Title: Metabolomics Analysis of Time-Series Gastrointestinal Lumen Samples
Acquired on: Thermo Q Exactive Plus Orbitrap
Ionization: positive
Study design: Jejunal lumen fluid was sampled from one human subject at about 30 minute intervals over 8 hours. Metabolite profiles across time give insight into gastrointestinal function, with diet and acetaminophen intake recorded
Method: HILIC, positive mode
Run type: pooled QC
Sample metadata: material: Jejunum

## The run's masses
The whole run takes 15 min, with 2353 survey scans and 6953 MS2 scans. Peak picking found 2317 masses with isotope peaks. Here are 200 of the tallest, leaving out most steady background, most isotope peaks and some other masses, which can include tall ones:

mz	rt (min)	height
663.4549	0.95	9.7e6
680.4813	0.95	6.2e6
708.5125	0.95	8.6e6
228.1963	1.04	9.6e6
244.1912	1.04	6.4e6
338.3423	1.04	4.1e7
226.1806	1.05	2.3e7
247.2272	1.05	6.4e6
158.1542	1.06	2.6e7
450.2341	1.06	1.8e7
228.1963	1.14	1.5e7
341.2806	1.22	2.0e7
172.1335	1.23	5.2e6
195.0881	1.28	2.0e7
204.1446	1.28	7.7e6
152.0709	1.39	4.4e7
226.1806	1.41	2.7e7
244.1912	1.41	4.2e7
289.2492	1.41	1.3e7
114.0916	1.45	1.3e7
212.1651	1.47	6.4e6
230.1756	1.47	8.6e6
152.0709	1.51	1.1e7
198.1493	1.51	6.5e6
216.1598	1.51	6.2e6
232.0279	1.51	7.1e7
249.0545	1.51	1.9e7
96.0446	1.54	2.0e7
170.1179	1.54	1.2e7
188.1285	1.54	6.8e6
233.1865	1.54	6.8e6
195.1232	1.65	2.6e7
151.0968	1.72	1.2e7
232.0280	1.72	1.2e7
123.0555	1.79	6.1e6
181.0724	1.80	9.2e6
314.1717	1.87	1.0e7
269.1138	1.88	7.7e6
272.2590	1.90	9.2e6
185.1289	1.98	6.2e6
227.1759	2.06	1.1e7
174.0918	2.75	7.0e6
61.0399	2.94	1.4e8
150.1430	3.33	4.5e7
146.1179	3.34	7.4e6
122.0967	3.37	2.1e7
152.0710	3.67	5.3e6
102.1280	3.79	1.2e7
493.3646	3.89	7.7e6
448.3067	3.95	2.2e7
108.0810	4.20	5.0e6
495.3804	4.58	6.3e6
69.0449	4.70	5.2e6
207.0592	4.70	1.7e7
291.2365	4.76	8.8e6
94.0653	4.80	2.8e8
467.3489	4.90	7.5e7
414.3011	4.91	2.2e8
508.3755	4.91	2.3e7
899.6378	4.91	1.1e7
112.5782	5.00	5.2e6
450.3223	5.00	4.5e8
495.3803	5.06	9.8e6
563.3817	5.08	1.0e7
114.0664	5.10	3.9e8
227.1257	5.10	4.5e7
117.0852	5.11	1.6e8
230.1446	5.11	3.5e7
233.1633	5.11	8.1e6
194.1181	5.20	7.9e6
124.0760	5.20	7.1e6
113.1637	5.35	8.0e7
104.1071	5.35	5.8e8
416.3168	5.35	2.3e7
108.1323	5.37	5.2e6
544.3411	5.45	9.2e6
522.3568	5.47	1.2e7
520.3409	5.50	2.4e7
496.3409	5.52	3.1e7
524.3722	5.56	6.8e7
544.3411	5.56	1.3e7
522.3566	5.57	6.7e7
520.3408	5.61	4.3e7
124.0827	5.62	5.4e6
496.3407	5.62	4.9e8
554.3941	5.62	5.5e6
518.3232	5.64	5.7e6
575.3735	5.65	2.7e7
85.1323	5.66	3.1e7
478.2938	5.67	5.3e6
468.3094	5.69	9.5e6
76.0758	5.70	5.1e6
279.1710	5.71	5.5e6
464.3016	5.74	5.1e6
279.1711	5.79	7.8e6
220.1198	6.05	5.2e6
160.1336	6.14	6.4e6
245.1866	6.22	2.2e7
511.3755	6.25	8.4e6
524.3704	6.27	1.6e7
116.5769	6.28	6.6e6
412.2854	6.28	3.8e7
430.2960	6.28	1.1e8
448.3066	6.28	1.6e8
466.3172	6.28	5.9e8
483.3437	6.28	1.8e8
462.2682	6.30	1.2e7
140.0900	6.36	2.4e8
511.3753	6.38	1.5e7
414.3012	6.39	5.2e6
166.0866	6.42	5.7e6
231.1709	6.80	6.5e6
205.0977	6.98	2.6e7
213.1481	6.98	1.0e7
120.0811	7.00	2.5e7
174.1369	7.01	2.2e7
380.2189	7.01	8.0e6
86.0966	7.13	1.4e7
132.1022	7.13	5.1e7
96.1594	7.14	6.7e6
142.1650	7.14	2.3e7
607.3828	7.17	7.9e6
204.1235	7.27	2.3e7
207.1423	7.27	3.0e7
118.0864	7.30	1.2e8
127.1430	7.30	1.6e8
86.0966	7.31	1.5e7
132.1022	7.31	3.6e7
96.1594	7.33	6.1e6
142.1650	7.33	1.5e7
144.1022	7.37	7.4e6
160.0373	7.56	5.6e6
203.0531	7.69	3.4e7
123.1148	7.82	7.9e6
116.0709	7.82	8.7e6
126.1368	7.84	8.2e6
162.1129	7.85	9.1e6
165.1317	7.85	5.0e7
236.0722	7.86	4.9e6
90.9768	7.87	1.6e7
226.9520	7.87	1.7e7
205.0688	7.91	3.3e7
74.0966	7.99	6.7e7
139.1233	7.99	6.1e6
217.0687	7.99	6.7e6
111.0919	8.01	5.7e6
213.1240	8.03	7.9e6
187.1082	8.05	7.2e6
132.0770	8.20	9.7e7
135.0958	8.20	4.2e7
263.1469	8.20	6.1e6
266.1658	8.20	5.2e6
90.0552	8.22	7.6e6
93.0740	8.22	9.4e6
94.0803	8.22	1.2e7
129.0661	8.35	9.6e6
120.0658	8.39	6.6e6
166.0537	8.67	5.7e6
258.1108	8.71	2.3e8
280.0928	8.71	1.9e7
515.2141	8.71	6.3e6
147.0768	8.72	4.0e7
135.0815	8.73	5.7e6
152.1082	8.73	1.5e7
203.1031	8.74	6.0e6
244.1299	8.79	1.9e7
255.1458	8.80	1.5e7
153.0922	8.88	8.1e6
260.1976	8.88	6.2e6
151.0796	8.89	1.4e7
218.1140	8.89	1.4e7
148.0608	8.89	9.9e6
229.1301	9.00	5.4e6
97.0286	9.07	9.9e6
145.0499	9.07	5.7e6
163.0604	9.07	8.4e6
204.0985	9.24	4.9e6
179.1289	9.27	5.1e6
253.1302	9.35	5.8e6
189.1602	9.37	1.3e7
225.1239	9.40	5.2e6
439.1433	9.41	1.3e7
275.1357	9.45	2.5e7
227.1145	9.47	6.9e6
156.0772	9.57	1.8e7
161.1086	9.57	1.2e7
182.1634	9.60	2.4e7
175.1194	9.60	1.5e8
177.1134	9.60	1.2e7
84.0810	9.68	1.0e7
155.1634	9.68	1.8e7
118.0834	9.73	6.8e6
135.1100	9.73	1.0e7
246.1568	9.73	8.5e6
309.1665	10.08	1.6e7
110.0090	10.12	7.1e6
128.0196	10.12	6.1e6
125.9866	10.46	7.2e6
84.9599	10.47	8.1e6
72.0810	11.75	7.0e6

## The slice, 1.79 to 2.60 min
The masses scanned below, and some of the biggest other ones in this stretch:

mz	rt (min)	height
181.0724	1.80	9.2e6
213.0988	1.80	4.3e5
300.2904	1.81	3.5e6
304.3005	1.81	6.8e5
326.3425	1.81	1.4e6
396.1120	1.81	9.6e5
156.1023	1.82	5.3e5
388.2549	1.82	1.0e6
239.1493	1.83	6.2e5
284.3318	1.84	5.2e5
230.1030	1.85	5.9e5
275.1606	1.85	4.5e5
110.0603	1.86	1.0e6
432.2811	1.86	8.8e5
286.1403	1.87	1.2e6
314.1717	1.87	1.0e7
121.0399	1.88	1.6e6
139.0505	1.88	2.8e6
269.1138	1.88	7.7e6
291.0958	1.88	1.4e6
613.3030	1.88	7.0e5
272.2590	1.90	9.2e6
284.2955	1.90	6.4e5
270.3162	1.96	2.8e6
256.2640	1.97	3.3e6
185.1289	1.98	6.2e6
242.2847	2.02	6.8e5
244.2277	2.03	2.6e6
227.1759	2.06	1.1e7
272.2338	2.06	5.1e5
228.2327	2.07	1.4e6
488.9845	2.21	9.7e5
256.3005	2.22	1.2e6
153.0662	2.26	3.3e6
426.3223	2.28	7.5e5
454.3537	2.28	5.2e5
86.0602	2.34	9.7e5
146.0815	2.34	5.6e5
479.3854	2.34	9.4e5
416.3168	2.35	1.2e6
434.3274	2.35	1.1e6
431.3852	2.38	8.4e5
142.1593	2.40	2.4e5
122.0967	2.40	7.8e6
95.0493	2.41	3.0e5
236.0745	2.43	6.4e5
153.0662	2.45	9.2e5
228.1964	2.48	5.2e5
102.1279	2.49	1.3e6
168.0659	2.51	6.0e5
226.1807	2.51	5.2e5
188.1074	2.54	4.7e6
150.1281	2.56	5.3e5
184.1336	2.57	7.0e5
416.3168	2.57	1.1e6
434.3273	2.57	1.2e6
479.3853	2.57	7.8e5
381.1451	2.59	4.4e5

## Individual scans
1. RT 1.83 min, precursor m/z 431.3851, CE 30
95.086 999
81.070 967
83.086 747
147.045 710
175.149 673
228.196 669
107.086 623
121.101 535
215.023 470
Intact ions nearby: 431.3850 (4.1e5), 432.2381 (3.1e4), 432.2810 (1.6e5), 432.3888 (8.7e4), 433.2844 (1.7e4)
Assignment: Best ion formula, uncertain: C24H51N2O4+. A better scan would help confirm this.
Annotated peaks: m/z 81.070 C6H9+; m/z 83.086 C6H11+; m/z 95.086 C7H11+; m/z 107.086 C8H11+; m/z 121.101 C9H13+; m/z 175.149 C13H19+; m/z 228.196 C13H26NO2+

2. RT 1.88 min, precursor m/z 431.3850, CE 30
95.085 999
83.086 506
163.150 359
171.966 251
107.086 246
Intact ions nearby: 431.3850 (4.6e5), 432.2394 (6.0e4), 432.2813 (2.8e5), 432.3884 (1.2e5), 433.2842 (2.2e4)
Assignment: Best ion formula, uncertain: C24H51N2O4+. A better scan would help confirm this.
Annotated peaks: m/z 83.086 C6H11+; m/z 95.085 C7H11+; m/z 107.086 C8H11+

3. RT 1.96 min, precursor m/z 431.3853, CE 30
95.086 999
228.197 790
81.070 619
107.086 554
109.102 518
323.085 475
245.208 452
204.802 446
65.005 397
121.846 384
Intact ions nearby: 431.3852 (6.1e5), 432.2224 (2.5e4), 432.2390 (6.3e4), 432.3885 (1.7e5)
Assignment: Best ion formula, uncertain: C24H51N2O4+.
Annotated peaks: m/z 81.070 C6H9+; m/z 95.086 C7H11+; m/z 107.086 C8H11+; m/z 109.102 C8H13+; m/z 228.197 C13H26NO2+

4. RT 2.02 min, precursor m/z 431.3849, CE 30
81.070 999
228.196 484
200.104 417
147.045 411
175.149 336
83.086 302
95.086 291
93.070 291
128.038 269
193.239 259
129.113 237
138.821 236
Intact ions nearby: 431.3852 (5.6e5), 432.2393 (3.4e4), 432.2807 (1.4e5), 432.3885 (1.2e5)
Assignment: Best ion formula, uncertain: C24H51N2O4+. A better scan would help confirm this.
Annotated peaks: m/z 81.070 C6H9+; m/z 83.086 C6H11+; m/z 93.070 C7H9+; m/z 95.086 C7H11+; m/z 175.149 C13H19+; m/z 228.196 C13H26NO2+

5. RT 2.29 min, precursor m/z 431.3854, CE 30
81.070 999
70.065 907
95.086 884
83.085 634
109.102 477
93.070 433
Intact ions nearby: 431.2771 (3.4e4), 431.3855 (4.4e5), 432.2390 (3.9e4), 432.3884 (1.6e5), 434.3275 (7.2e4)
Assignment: The ion is best explained as C24H51N2O4+.
Annotated peaks: m/z 70.065 C4H8N+; m/z 81.070 C6H9+; m/z 83.085 C6H11+; m/z 93.070 C7H9+; m/z 95.086 C7H11+; m/z 109.102 C8H13+

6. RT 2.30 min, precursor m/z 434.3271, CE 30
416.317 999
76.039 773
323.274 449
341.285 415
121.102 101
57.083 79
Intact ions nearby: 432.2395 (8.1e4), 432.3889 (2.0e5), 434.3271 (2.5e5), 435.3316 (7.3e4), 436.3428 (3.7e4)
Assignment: The ion is C26H44NO4+. Likely class: Steroids and steroid derivatives.
Annotated peaks: m/z 76.039 C2H6NO2+; m/z 121.102 C9H13+; m/z 323.274 C24H35+; m/z 341.285 C24H37O+ loss of C2H7NO3; m/z 416.317 C26H42NO3+ loss of H2O

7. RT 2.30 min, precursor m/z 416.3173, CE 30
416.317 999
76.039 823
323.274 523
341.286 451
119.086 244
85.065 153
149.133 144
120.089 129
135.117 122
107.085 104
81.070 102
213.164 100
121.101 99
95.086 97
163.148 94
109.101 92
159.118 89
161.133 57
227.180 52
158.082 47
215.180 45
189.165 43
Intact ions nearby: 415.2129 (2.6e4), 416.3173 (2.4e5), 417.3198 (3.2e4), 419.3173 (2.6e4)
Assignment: Comes out with scan 6, which has this ion among its fragments, so it may be a piece formed before the scan. From this scan alone: The ion is C26H42NO3+. Possibly formed in the source.
Annotated peaks: m/z 76.039 C2H6NO2+; m/z 81.070 C6H9+; m/z 85.065 C5H9O+; m/z 95.086 C7H11+; m/z 107.085 C8H11+; m/z 109.101 C8H13+; m/z 119.086 C9H11+; m/z 121.101 C9H13+; m/z 135.117 C10H15+; m/z 149.133 C11H17+; m/z 158.082 C7H12NO3+; m/z 159.118 C12H15+; m/z 161.133 C12H17+; m/z 163.148 C12H19+; m/z 189.165 C14H21+; m/z 213.164 C16H21+; m/z 215.180 C16H23+; m/z 227.180 C17H23+; m/z 323.274 C24H35+ loss of C2H7NO3; m/z 416.317 precursor

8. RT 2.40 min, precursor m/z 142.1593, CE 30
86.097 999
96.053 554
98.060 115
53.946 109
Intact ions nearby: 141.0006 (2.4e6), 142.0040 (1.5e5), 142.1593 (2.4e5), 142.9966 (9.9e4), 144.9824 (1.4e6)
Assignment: The ion is C9H20N+.
Annotated peaks: m/z 86.097 C5H12N+ loss of C4H8

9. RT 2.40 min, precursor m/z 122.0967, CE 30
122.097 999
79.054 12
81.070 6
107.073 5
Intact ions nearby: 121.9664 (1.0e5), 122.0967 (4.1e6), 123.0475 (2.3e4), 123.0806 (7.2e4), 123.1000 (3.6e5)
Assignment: The ion is C8H12N+.
Annotated peaks: m/z 79.054 C6H7+ loss of C2H5N; m/z 81.070 C6H9+ loss of C2H3N; m/z 107.073 C7H9N+•; m/z 122.097 precursor

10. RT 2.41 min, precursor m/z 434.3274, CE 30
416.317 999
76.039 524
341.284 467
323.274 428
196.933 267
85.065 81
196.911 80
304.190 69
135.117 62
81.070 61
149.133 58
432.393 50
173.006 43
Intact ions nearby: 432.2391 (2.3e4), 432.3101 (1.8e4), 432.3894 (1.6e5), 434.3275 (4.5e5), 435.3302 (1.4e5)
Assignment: [M+H]+ of C26H43NO4. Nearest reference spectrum Glycolithocholic acid, CC(CCC(=O)NCC(=O)O)C1CCC2C3CCC4CC(O)CCC4(C)C3CCC12C; the fit is partial, so an isomer is as likely.
Annotated peaks: m/z 76.039 C2H6NO2+; m/z 149.133 C11H17+; m/z 323.274 C24H35+; m/z 341.284 C24H37O+ loss of C2H7NO3; m/z 416.317 C26H42NO3+ loss of H2O

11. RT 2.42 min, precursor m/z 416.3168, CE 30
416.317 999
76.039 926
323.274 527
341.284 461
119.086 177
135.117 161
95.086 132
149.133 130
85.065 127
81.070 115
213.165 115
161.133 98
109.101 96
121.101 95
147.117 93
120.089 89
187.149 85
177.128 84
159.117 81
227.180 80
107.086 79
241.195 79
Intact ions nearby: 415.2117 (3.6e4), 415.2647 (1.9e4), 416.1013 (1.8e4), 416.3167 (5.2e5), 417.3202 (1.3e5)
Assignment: Comes out with scan 10, and the two masses fit one molecule, C26H43NO4, as [M+H]+ there and [M+H-H2O]+ here. That would make the ion C26H42NO3+.
Annotated peaks: m/z 76.039 C2H6NO2+; m/z 81.070 C6H9+; m/z 85.065 C5H9O+; m/z 95.086 C7H11+; m/z 107.086 C8H11+; m/z 109.101 C8H13+; m/z 119.086 C9H11+; m/z 121.101 C9H13+; m/z 135.117 C10H15+; m/z 147.117 C11H15+; m/z 149.133 C11H17+; m/z 159.117 C12H15+; m/z 161.133 C12H17+; m/z 177.128 C12H17O+; m/z 187.149 C14H19+; m/z 213.165 C16H21+; m/z 227.180 C17H23+; m/z 241.195 C18H25+; m/z 323.274 C24H35+ loss of C2H7NO3; m/z 341.284 C24H37O+ loss of C2H5NO2; m/z 416.317 precursor

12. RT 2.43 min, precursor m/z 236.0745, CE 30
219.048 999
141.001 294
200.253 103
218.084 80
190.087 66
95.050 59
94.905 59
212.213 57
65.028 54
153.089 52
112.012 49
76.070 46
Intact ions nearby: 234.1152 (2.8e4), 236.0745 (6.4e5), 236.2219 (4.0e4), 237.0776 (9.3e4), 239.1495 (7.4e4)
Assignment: Diphenylsulfone, O=S(=O)(c1ccccc1)c1ccccc1; C12H10O2S, [M+NH4]+. No standard was run. Likely class: Benzene and substituted derivatives.
Candidates for C12H10O2S [M+NH4]+, with the chance of each: Diphenylsulfone, O=S(=O)(c1ccccc1)c1ccccc1 0.92; not listed 0.08
Annotated peaks: m/z 95.050 C6H7O+; m/z 141.001 C6H5O2S+ loss of C6H9N; m/z 190.087 C11H12NO2+ loss of CH2S; m/z 219.048 C12H11O2S+ loss of NH3

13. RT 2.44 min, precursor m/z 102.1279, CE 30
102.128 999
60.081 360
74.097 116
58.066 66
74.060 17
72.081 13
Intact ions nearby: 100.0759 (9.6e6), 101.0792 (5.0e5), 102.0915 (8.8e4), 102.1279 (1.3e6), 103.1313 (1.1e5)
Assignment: The ion is C6H16N+. Likely class: Organonitrogen compounds.
Annotated peaks: m/z 58.066 C3H8N+ loss of C3H8; m/z 60.081 C3H10N+ loss of C3H6; m/z 74.097 C4H12N+ loss of C2H4; m/z 102.128 precursor

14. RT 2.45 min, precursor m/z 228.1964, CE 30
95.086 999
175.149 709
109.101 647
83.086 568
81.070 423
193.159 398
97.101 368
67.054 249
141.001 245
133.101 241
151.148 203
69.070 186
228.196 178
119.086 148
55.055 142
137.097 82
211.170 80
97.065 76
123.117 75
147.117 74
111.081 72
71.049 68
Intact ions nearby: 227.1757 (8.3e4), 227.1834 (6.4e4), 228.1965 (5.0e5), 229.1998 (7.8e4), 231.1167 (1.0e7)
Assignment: The ion is C13H26NO2+. Likely class: Fatty Acyls.
Annotated peaks: m/z 55.055 C4H7+; m/z 67.054 C5H7+; m/z 69.070 C5H9+; m/z 71.049 C4H7O+; m/z 81.070 C6H9+; m/z 83.086 C6H11+; m/z 95.086 C7H11+; m/z 97.065 C6H9O+; m/z 97.101 C7H13+; m/z 109.101 C8H13+; m/z 111.081 C7H11O+; m/z 119.086 C9H11+; m/z 123.117 C9H15+; m/z 133.101 C10H13+; m/z 147.117 C11H15+; m/z 151.148 C11H19+ loss of C2H7NO2; m/z 175.149 C13H19+ loss of 2 H2O + NH3; m/z 193.159 C13H21O+ loss of H2O + NH3; m/z 211.170 C13H23O2+ loss of NH3; m/z 228.196 precursor

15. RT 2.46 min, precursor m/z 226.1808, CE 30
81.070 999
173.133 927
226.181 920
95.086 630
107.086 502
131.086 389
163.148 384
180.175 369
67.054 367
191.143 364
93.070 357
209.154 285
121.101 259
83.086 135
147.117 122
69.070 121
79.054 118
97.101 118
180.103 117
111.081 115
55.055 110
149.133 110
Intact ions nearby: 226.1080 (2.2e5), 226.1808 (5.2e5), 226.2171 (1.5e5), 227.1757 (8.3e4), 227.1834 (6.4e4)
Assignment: The ion is C13H24NO2+.
Annotated peaks: m/z 55.055 C4H7+; m/z 67.054 C5H7+; m/z 69.070 C5H9+; m/z 79.054 C6H7+; m/z 81.070 C6H9+; m/z 83.086 C6H11+; m/z 93.070 C7H9+; m/z 95.086 C7H11+; m/z 97.101 C7H13+; m/z 107.086 C8H11+; m/z 111.081 C7H11O+; m/z 121.101 C9H13+; m/z 131.086 C10H11+; m/z 147.117 C11H15+; m/z 149.133 C11H17+ loss of C2H7NO2; m/z 163.148 C12H19+ loss of CH5NO2; m/z 173.133 C13H17+ loss of 2 H2O + NH3; m/z 180.175 C12H22N+ loss of CH2O2; m/z 191.143 C13H19O+ loss of H2O + NH3; m/z 209.154 C13H21O2+ loss of NH3; m/z 226.181 precursor

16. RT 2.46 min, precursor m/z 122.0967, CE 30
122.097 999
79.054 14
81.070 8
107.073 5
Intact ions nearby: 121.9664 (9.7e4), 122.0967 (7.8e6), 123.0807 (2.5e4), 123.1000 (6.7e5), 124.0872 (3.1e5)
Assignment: The ion is C8H12N+.
Annotated peaks: m/z 79.054 C6H7+ loss of C2H5N; m/z 81.070 C6H9+ loss of C2H3N; m/z 107.073 C7H9N+•; m/z 122.097 precursor

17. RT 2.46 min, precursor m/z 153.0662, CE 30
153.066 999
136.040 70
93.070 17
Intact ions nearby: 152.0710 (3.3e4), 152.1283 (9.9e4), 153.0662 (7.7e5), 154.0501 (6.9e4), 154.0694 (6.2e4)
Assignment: C7H9N2O2+; most likely C7H8N2O2 as [M+H]+. No structure assigned.
Candidates for C7H8N2O2 [M+H]+, with the chance of each: N1-Methyl-4-pyridone-3-carboxamide, Cn1ccc(=O)c(C(N)=O)c1 0.14; not listed 0.86
Annotated peaks: m/z 136.040 C7H6NO2+ loss of NH3; m/z 153.066 precursor

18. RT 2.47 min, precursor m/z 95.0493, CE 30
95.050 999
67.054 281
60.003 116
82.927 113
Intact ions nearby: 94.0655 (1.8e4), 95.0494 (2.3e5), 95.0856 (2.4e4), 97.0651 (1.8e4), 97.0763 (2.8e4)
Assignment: The ion is C6H7O+.
Annotated peaks: m/z 67.054 C5H7+ loss of CO; m/z 95.050 precursor

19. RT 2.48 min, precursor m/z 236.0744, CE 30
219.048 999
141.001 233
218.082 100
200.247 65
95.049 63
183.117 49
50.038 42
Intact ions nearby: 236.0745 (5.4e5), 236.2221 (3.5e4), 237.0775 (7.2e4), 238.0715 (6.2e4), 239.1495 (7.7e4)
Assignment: Diphenylsulfone, O=S(=O)(c1ccccc1)c1ccccc1; C12H10O2S, [M+NH4]+. No standard was run. Likely class: Benzene and substituted derivatives.
Candidates for C12H10O2S [M+NH4]+, with the chance of each: Diphenylsulfone, O=S(=O)(c1ccccc1)c1ccccc1 0.94; not listed 0.06
Annotated peaks: m/z 95.049 C6H7O+; m/z 141.001 C6H5O2S+ loss of C6H9N; m/z 219.048 C12H11O2S+ loss of NH3

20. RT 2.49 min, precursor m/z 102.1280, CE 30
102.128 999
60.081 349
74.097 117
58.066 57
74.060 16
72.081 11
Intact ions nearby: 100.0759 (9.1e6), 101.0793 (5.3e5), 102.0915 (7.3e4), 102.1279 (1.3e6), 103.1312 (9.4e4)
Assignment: The ion is C6H16N+. Likely class: Organonitrogen compounds.
Annotated peaks: m/z 58.066 C3H8N+ loss of C3H8; m/z 60.081 C3H10N+ loss of C3H6; m/z 74.097 C4H12N+ loss of C2H4; m/z 102.128 precursor

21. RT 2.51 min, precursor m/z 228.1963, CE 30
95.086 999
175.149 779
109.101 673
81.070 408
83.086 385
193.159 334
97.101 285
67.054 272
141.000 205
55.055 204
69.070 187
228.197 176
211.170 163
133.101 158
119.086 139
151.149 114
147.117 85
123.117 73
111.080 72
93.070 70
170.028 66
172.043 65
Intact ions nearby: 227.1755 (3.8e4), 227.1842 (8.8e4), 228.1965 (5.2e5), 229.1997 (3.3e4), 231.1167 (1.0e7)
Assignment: The ion is C13H26NO2+.
Annotated peaks: m/z 55.055 C4H7+; m/z 67.054 C5H7+; m/z 69.070 C5H9+; m/z 81.070 C6H9+; m/z 83.086 C6H11+; m/z 93.070 C7H9+; m/z 95.086 C7H11+; m/z 97.101 C7H13+; m/z 109.101 C8H13+; m/z 111.080 C7H11O+; m/z 119.086 C9H11+; m/z 123.117 C9H15+; m/z 133.101 C10H13+; m/z 147.117 C11H15+; m/z 151.149 C11H19+ loss of C2H7NO2; m/z 175.149 C13H19+ loss of 2 H2O + NH3; m/z 193.159 C13H21O+ loss of H2O + NH3; m/z 211.170 C13H23O2+ loss of NH3; m/z 228.197 precursor

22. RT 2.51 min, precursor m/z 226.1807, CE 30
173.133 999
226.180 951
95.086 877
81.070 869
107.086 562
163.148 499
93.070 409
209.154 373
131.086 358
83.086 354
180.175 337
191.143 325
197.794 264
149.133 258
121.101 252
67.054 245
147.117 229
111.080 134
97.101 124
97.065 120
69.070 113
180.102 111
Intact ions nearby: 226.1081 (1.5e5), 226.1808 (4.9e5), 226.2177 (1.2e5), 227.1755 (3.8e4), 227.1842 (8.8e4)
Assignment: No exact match. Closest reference: Brassylic acid, O=C(O)CCCCCCCCCCCC(=O)O ([M+H-H2O]+ 227.1642), shifted by -0.9840 (+HN -O). Ion formula C13H24NO2+. The link is tentative.
Annotated peaks: m/z 81.070 C6H9+; m/z 83.086 C6H11+; m/z 93.070 C7H9+; m/z 95.086 C7H11+; m/z 97.065 C6H9O+; m/z 97.101 C7H13+; m/z 107.086 C8H11+; m/z 111.080 C7H11O+; m/z 121.101 C9H13+; m/z 131.086 C10H11+; m/z 147.117 C11H15+; m/z 149.133 C11H17+ loss of C2H7NO2; m/z 163.148 C12H19+ loss of CH5NO2; m/z 173.133 C13H17+ loss of 2 H2O + NH3; m/z 180.175 C12H22N+ loss of CH2O2; m/z 191.143 C13H19O+ loss of H2O + NH3; m/z 209.154 C13H21O2+ loss of NH3; m/z 226.180 precursor

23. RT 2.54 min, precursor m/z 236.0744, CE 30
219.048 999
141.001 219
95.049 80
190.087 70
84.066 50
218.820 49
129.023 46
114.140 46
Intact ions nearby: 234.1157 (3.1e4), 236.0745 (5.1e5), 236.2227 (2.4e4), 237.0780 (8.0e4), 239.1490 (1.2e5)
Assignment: Diphenylsulfone, O=S(=O)(c1ccccc1)c1ccccc1; C12H10O2S, [M+NH4]+. No standard was run. Likely class: Benzene and substituted derivatives.
Candidates for C12H10O2S [M+NH4]+, with the chance of each: Diphenylsulfone, O=S(=O)(c1ccccc1)c1ccccc1 0.94; not listed 0.06
Annotated peaks: m/z 95.049 C6H7O+; m/z 141.001 C6H5O2S+ loss of C6H9N; m/z 190.087 C11H12NO2+ loss of CH2S; m/z 219.048 C12H11O2S+ loss of NH3

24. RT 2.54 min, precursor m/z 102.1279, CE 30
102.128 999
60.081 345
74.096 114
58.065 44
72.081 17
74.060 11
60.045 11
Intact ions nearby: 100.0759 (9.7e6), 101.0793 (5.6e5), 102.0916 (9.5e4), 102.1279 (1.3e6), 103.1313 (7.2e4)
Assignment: The ion is C6H16N+.
Annotated peaks: m/z 58.065 C3H8N+ loss of C3H8; m/z 60.081 C3H10N+ loss of C3H6; m/z 72.081 C4H10N+ loss of C2H6; m/z 74.096 C4H12N+ loss of C2H4; m/z 102.128 precursor

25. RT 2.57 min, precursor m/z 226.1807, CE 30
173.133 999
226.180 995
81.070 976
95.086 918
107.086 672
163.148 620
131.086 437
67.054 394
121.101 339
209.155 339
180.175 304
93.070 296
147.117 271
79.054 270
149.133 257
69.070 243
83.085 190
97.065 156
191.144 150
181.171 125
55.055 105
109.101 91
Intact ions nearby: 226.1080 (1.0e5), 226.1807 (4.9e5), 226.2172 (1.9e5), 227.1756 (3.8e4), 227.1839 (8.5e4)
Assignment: The ion is C13H24NO2+.
Annotated peaks: m/z 55.055 C4H7+; m/z 67.054 C5H7+; m/z 69.070 C5H9+; m/z 79.054 C6H7+; m/z 81.070 C6H9+; m/z 83.085 C6H11+; m/z 93.070 C7H9+; m/z 95.086 C7H11+; m/z 97.065 C6H9O+; m/z 107.086 C8H11+; m/z 109.101 C8H13+; m/z 121.101 C9H13+; m/z 131.086 C10H11+; m/z 147.117 C11H15+; m/z 149.133 C11H17+ loss of C2H7NO2; m/z 163.148 C12H19+ loss of CH5NO2; m/z 173.133 C13H17+ loss of 2 H2O + NH3; m/z 180.175 C12H22N+ loss of CH2O2; m/z 191.144 C13H19O+ loss of H2O + NH3; m/z 209.155 C13H21O2+ loss of NH3; m/z 226.180 precursor

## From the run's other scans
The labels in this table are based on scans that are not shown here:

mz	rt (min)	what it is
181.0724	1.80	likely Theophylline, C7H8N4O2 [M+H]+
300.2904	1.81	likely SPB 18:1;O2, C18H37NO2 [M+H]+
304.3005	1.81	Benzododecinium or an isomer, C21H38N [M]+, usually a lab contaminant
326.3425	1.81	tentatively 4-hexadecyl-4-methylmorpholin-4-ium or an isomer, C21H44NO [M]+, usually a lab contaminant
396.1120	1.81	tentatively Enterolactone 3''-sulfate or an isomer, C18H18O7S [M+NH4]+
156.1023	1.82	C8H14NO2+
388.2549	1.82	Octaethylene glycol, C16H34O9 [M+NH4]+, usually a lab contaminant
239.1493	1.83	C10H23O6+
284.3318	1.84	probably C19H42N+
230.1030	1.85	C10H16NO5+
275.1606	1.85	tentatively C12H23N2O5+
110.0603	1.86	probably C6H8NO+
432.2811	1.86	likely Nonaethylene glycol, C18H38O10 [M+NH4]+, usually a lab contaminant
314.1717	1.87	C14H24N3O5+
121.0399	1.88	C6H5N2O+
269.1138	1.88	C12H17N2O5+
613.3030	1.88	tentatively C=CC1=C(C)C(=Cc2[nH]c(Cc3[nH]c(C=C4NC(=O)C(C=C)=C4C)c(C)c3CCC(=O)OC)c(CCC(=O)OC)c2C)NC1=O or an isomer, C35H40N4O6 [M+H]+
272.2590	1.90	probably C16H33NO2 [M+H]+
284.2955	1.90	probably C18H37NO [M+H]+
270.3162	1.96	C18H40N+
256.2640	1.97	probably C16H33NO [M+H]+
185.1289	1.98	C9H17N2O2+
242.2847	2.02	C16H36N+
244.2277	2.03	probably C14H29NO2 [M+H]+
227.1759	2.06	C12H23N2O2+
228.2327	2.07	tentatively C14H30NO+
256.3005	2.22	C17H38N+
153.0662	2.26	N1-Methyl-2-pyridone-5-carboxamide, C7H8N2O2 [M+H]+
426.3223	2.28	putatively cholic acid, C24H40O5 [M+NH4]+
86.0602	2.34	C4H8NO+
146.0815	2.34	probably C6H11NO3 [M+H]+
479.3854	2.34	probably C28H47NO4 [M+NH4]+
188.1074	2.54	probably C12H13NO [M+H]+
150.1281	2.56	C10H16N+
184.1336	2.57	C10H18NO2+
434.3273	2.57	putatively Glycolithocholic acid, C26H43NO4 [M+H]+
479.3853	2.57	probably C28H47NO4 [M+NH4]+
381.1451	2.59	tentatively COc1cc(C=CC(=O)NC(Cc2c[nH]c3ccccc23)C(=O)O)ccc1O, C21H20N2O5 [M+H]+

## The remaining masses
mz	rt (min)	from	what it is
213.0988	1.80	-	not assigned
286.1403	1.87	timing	probably [M+NH4]+ of the molecule that gives 269.1138 (C12H16N2O5)
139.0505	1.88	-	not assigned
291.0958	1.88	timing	probably [M+Na]+ of the molecule that gives 269.1138 (C12H16N2O5)
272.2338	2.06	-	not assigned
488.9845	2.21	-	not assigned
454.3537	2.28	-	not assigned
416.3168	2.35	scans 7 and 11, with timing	probably [M+H-H2O]+ of the molecule that gives 434.3274 (tentatively Glycolithocholic acid or an isomer)
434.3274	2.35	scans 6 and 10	tentatively Glycolithocholic acid or an isomer, C26H43NO4 [M+H]+
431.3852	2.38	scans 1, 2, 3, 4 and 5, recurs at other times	tentatively C24H51N2O4+ (perhaps background, or a peak's tail)
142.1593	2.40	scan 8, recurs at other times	C9H20N+ (perhaps background, or a peak's tail)
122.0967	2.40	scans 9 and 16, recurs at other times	C8H12N+ (perhaps background, or a peak's tail)
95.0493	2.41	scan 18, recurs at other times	C6H7O+ (perhaps background, or a peak's tail)
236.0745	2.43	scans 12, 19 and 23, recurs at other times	Diphenylsulfone, C12H10O2S [M+NH4]+, usually a lab contaminant (perhaps background, or a peak's tail)
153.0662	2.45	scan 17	probably C7H8N2O2 [M+H]+
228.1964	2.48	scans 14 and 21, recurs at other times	C13H26NO2+ (perhaps background, or a peak's tail)
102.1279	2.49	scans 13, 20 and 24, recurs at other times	C6H16N+ (perhaps background, or a peak's tail)
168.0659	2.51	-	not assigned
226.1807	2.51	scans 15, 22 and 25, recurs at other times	C13H24NO2+ (perhaps background, or a peak's tail)
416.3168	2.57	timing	probably [M+H-H2O]+ of the molecule that gives 434.3273 (putatively Glycolithocholic acid)

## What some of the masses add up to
- At 1.88 min, 3 masses probably come from one molecule, C12H16N2O5: 269.1138 [M+H]+, 291.0958 [M+Na]+ and 286.1403 [M+NH4]+.
- At 2.35 min, 2 masses probably come from one molecule, tentatively Glycolithocholic acid or an isomer (C26H43NO4): 434.3274 [M+H]+ and 416.3168 [M+H-H2O]+.
- At 2.57 min, 2 masses probably come from one molecule, putatively Glycolithocholic acid (C26H43NO4): 434.3273 [M+H]+ and 416.3168 [M+H-H2O]+.